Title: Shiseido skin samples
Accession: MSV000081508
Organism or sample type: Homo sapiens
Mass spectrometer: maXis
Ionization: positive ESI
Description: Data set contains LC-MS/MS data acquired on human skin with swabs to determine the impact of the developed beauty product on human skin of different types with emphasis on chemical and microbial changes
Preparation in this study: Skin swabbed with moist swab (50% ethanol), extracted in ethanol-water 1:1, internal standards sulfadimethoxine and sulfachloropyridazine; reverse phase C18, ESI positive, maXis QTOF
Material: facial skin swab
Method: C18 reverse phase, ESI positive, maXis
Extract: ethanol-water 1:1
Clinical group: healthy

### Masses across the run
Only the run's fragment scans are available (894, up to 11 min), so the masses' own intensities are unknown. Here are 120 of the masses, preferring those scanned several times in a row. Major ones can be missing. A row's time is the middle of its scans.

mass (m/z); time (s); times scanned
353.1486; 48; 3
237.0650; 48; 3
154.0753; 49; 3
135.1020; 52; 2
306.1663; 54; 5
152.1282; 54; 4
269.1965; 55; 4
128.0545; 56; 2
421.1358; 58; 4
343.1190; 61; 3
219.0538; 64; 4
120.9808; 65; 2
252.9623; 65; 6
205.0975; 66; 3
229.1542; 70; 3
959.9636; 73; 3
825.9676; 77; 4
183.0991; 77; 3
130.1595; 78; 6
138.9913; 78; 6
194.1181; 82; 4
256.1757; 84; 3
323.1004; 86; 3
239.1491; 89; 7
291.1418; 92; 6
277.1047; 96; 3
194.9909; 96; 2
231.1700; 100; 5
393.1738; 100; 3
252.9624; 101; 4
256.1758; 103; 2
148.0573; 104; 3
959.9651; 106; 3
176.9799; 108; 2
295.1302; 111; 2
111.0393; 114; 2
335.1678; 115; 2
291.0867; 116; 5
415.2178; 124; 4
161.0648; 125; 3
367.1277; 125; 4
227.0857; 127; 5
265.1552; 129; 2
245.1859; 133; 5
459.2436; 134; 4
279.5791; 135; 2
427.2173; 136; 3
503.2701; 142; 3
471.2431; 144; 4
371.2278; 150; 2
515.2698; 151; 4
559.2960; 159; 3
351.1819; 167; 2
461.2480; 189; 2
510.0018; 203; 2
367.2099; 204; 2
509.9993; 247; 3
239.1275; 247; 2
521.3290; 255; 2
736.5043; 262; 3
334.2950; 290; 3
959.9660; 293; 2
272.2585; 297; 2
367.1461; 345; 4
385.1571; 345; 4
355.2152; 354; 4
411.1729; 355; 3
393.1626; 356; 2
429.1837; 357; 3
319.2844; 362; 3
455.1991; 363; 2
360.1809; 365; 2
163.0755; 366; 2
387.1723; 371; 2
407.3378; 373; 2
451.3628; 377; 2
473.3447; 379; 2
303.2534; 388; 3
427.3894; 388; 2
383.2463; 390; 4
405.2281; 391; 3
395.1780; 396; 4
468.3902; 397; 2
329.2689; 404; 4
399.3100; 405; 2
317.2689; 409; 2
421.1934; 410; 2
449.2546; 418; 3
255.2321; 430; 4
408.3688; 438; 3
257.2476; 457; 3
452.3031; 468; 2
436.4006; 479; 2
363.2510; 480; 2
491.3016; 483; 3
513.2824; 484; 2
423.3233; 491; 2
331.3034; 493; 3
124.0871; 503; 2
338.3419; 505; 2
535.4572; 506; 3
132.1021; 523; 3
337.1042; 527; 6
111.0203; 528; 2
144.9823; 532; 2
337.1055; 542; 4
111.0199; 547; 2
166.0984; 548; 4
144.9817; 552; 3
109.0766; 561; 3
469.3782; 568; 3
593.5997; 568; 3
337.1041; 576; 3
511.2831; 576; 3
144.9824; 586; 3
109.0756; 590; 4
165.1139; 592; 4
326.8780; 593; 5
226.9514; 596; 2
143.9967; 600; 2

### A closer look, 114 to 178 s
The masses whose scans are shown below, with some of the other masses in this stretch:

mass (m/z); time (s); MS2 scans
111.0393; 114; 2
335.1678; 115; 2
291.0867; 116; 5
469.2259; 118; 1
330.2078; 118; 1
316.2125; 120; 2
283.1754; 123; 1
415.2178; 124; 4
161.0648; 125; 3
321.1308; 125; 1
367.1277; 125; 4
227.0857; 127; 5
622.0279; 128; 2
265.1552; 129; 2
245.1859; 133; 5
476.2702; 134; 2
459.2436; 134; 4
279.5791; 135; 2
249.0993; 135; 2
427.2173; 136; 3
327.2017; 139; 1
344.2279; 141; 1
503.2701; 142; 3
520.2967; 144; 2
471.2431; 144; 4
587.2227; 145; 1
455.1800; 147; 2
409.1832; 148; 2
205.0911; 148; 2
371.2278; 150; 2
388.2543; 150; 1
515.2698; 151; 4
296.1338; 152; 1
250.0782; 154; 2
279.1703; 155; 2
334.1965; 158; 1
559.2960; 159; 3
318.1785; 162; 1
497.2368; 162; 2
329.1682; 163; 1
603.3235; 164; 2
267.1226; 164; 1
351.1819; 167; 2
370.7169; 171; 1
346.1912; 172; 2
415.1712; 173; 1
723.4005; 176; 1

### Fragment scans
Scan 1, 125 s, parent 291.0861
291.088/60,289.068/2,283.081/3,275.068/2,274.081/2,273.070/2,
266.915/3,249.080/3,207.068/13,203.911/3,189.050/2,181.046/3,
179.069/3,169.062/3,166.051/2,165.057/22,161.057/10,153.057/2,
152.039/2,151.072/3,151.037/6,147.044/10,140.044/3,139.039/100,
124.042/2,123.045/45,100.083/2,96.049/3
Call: C15H14O6, seen as [M+H]+. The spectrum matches epicatechin, Oc1cc(O)c2c(c1)OC(c1ccc(O)c(O)c1)C(O)C2 (MSI level 2). Ambiguous: 3`,4,4`,5,7-Pentahydroxyflavan (Oc1cc(O)c2c(c1)OC(c1ccc(O)c(O)c1)CC2O) fits too.
Peak formulas, by exact mass:
  291.088: C15H15O6+ precursor
  179.069: C10H11O3+
  165.057: C9H9O3+
  147.044: C9H7O2+
  139.039: C7H7O3+
  123.045: C7H7O2+

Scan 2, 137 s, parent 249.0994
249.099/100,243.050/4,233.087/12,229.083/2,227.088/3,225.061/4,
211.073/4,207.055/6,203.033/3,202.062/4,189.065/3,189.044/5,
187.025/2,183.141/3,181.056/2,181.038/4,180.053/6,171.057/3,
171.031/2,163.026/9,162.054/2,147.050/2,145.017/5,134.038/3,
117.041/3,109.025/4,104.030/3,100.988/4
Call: Losses from the precursor: C5H8 to 181.038.

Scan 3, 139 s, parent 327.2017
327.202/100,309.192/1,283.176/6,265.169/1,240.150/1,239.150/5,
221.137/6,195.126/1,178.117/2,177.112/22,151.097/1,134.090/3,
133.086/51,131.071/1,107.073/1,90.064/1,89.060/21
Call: The ion is C14H31O8+. Class: Organooxygen compounds.
Peak formulas, by exact mass:
  327.202: C14H31O8+ precursor
  283.176: C12H27O7+ loss of C2H4O
  239.150: C10H23O6+ loss of C4H8O2
  221.137: C10H21O5+
  177.112: C8H17O4+
  133.086: C6H13O3+
  89.060: C4H9O2+

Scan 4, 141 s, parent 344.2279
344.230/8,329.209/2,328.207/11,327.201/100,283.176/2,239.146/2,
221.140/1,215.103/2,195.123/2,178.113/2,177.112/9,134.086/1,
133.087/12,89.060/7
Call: Best structure, with high confidence: heptaethylene glycol, OCCOCCOCCOCCOCCOCCOCCO (C14H30O8, [M+NH4]+). Class: Organooxygen compounds.
Structure candidates for C14H30O8 [M+NH4]+, most likely first:
  97% heptaethylene glycol, OCCOCCOCCOCCOCCOCCOCCO
  3% other
Peak formulas, by exact mass:
  344.230: C14H34NO8+ precursor
  327.201: C14H31O8+ loss of NH3
  177.112: C8H17O4+ from *CCOCCOCCOCCO
  133.087: C6H13O3+ from *CCOCCOCCO
  89.060: C4H9O2+ from *CCOCCO

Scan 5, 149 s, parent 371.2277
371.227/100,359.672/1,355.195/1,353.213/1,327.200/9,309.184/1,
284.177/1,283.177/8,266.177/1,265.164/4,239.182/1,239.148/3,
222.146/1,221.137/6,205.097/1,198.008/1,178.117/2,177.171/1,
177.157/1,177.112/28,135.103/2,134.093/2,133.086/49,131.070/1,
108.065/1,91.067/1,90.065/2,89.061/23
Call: The ion is C16H35O9+.
Peak formulas, by exact mass:
  371.227: C16H35O9+ precursor
  327.200: C14H31O8+ loss of C2H4O
  283.177: C12H27O7+ loss of C4H8O2
  265.164: C12H25O6+
  239.148: C10H23O6+
  221.137: C10H21O5+
  177.112: C8H17O4+
  133.086: C6H13O3+
  89.061: C4H9O2+

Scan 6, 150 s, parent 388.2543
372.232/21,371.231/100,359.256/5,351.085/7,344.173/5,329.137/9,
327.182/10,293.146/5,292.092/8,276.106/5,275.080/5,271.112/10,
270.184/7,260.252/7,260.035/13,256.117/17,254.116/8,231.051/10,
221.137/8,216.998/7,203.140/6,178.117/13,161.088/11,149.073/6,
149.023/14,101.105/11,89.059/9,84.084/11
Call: Likely Octaethylene glycol, OCCOCCOCCOCCOCCOCCOCCOCCO (C16H34O9, [M+NH4]+). Class: Organooxygen compounds. A better scan would help confirm this.
Structure candidates for C16H34O9 [M+NH4]+, most likely first:
  84% Octaethylene glycol, OCCOCCOCCOCCOCCOCCOCCOCCO
  16% other
Peak formulas, by exact mass:
  371.231: C16H35O9+ loss of NH3
  149.023: C8H5O3+
  89.059: C4H9O2+ from *CCOCCO

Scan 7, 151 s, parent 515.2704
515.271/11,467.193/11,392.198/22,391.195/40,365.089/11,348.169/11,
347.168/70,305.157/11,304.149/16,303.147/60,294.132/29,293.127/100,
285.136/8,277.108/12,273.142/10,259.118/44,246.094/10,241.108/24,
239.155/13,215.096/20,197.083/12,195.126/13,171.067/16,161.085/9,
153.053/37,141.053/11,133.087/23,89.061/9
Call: Small ions: 89.061 C4H9O2+.

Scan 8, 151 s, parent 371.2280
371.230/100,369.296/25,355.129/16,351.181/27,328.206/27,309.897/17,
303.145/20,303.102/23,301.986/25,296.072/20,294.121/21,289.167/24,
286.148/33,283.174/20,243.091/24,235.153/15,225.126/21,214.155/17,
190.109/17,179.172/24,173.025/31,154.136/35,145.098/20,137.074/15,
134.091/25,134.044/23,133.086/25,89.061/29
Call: Comes out with scan 6, and the two masses fit one molecule, C16H34O9, as [M+NH4]+ there and [M+H]+ here. So this ion is probably C16H35O9+.

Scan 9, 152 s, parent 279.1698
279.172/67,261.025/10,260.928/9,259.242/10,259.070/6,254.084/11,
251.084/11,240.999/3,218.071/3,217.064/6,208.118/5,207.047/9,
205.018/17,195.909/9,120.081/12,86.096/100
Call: Ion formula probably C15H23N2O3+. Class: Carboxylic acids and derivatives. A better scan would help confirm this.
Structure candidates for C15H22N2O3 [M+H]+, most likely first:
  13% H-Leu-Phe-OH, CC(C)CC(N)C(=O)NC(Cc1ccccc1)C(=O)O
  8% H-Ile-Phe, CCC(C)C(N)C(=O)NC(Cc1ccccc1)C(=O)O
  79% other
Peak formulas, by exact mass:
  279.172: C15H23N2O3+ precursor
  120.081: C8H10N+
  86.096: C5H12N+

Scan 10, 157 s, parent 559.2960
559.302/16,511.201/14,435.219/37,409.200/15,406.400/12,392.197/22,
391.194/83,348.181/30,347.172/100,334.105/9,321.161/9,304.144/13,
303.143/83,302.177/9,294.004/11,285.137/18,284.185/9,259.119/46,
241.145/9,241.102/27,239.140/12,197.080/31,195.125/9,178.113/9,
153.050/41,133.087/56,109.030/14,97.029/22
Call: Unassigned.

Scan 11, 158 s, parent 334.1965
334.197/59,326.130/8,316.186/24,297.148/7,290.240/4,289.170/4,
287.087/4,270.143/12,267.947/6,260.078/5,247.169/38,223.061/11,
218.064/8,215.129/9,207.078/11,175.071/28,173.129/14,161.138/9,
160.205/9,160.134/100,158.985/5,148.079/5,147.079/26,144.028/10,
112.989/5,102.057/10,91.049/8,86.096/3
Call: Ion C14H28N3O6+, likely [M+H]+ of C14H27N3O6; structure open. Class: Polypeptides.
Structure candidates for C14H27N3O6 [M+H]+, most likely first:
  12% CCOC(=O)C(CC(C)C)NC(=O)C(CO)NC(=O)C(N)CO (in silico)
  88% other
Peak formulas, by exact mass:
  334.197: C14H28N3O6+ precursor
  316.186: C14H26N3O5+ loss of H2O
  270.143: C12H20N3O4+
  218.064: C8H12NO6+
  215.129: C11H19O4+
  175.071: C6H11N2O4+
  173.129: C8H17N2O2+
  160.134: C8H18NO2+
  144.028: C5H6NO4+
  91.049: C2H7N2O2+

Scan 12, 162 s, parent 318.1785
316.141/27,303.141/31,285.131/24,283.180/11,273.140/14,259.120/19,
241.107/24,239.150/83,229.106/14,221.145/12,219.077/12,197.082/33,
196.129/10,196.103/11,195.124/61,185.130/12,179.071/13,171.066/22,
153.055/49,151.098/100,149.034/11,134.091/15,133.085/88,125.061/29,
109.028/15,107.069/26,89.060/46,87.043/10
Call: Small ions: 125.061 C7H9O2+, 107.069 C4H11O3+, 89.060 C4H9O2+, 87.043 C4H7O2+. Often a marker: 89.060 (polyethylene glycol unit); isomers are possible.

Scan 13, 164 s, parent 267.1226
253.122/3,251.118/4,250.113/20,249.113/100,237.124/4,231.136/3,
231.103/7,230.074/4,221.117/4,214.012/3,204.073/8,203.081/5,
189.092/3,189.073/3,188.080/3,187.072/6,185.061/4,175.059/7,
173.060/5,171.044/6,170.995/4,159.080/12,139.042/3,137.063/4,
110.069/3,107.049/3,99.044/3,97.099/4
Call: Ion C14H19O5+, likely [M+H]+ of C14H18O5; structure open.
Peak formulas, by exact mass:
  249.113: C14H17O4+ loss of H2O
  231.103: C14H15O3+ loss of 2 H2O
  221.117: C13H17O3+ loss of CH2O2
  185.061: C12H9O2+
  175.059: C7H11O5+ loss of C7H8
  173.060: C11H9O2+
  171.044: C11H7O2+
  159.080: C11H11O+

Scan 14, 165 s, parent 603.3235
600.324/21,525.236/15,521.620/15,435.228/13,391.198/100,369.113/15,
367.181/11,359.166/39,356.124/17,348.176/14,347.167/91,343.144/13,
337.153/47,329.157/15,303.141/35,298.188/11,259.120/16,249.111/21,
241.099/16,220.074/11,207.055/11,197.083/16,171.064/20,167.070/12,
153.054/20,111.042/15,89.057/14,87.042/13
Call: Small ions: 87.042 C4H7O2+.

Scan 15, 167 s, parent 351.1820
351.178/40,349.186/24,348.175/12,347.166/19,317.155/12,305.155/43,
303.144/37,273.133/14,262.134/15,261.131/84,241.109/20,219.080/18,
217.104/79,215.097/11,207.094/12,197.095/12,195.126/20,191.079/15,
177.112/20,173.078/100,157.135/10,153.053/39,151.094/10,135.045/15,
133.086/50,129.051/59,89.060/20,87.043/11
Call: Ion formula probably C19H27O6+. This spectrum alone may not be enough to confirm it.

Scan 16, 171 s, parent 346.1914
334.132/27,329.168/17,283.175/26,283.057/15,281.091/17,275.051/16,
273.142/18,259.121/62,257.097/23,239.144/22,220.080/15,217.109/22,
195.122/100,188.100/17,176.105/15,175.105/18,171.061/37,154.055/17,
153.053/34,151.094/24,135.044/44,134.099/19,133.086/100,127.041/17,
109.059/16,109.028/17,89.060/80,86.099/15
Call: Losses from the precursor: NH3 to 329.168. Small ions: 89.060 C4H9O2+. Often a marker: 89.060 (polyethylene glycol unit); isomers are possible.

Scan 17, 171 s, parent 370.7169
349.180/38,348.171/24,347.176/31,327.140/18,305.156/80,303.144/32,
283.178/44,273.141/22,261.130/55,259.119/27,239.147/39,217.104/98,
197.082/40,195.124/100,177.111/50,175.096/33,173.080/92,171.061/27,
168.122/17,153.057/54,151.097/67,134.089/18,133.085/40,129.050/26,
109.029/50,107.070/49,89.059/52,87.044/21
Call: Small ions: 107.070 C4H11O3+, 89.059 C4H9O2+, 87.044 C4H7O2+. Often a marker: 89.059 (polyethylene glycol unit); isomers are possible.

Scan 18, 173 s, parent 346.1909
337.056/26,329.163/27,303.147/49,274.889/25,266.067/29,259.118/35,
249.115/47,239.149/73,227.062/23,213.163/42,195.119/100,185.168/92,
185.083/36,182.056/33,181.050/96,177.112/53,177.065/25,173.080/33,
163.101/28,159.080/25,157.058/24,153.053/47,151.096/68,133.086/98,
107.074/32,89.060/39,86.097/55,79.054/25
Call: Losses from the precursor: NH3 to 329.163. Small ions: 89.060 C4H9O2+, 86.097 C5H12N+. Often a marker: 89.060 (polyethylene glycol unit), 86.097 (leucine or isoleucine immonium); isomers are possible.

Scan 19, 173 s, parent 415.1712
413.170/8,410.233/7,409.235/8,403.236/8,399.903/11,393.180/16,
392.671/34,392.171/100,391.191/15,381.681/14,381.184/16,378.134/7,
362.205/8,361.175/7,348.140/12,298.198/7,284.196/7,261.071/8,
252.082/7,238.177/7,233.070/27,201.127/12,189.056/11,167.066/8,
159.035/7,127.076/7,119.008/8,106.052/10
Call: Losses from the precursor: H2S to 381.184.

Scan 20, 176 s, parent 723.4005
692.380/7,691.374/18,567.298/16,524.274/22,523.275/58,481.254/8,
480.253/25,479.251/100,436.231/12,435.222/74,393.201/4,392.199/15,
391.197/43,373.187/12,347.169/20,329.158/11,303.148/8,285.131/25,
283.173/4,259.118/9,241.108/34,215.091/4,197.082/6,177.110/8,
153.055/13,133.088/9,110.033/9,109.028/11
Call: Losses from the precursor: CH4O to 691.374. Small ions: 110.033 C4H4N3O+.

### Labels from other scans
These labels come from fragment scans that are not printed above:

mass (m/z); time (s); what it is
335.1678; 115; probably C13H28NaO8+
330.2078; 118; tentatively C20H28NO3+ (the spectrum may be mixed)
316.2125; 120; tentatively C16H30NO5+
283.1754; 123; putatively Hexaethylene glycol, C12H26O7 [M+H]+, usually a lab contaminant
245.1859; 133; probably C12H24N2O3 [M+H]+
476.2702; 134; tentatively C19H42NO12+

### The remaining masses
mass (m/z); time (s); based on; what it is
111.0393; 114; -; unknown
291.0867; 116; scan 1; putatively epicatechin or an isomer, C15H14O6 [M+H]+
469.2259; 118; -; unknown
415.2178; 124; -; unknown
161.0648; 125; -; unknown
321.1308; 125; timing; probably [M+K]+ of the molecule that gives 283.1754 (putatively Hexaethylene glycol), usually a lab contaminant
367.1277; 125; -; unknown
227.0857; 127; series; likely a PEG-type polymer or detergent, one of a series with steps of C2H4O
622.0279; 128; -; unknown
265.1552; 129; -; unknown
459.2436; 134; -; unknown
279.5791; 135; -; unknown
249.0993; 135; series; likely a PEG-type polymer or detergent, one of a series with steps of C2H4O
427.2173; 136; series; likely a PEG-type polymer or detergent, one of a series with steps of C2H4O
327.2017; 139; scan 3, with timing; probably [M+H]+ of the molecule that gives 344.2279 (heptaethylene glycol), usually a lab contaminant
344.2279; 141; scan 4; heptaethylene glycol, C14H30O8 [M+NH4]+, usually a lab contaminant
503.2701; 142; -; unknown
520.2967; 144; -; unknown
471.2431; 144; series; likely a PEG-type polymer or detergent, one of a series with steps of C2H4O
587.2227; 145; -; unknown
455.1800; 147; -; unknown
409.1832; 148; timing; probably [M+K]+ of the molecule that gives 388.2543 (likely Octaethylene glycol), usually a lab contaminant
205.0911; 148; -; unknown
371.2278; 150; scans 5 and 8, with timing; probably [M+H]+ of the molecule that gives 388.2543 (likely Octaethylene glycol), usually a lab contaminant
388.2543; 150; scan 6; likely Octaethylene glycol, C16H34O9 [M+NH4]+, usually a lab contaminant
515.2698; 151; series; likely a PEG-type polymer or detergent, one of a series with steps of C2H4O
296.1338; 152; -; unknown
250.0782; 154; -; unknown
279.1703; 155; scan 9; tentatively C15H23N2O3+
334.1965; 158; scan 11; probably C14H27N3O6 [M+H]+
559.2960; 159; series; likely a PEG-type polymer or detergent, one of a series with steps of C2H4O
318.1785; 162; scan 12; unknown
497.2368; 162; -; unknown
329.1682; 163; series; likely a PEG-type polymer or detergent, one of a series with steps of C2H4O
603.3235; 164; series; likely a PEG-type polymer or detergent, one of a series with steps of C2H4O
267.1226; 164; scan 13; probably C14H18O5 [M+H]+
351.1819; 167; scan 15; tentatively C19H27O6+, in a PEG-type series, so probably a contaminant
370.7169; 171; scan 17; unknown
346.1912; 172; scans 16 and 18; unknown
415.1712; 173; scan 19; unknown
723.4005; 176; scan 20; unknown

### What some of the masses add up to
- At 123 s, 2 masses probably come from one molecule, putatively Hexaethylene glycol (C12H26O7), usually a lab contaminant: 283.1754 [M+H]+ and 321.1308 [M+K]+.
- At 141 s, 2 masses probably come from one molecule, heptaethylene glycol (C14H30O8), usually a lab contaminant: 344.2279 [M+NH4]+ and 327.2017 [M+H]+.
- At 150 s, 3 masses probably come from one molecule, likely Octaethylene glycol (C16H34O9), usually a lab contaminant: 388.2543 [M+NH4]+, 371.2278 [M+H]+ and 409.1832 [M+K]+.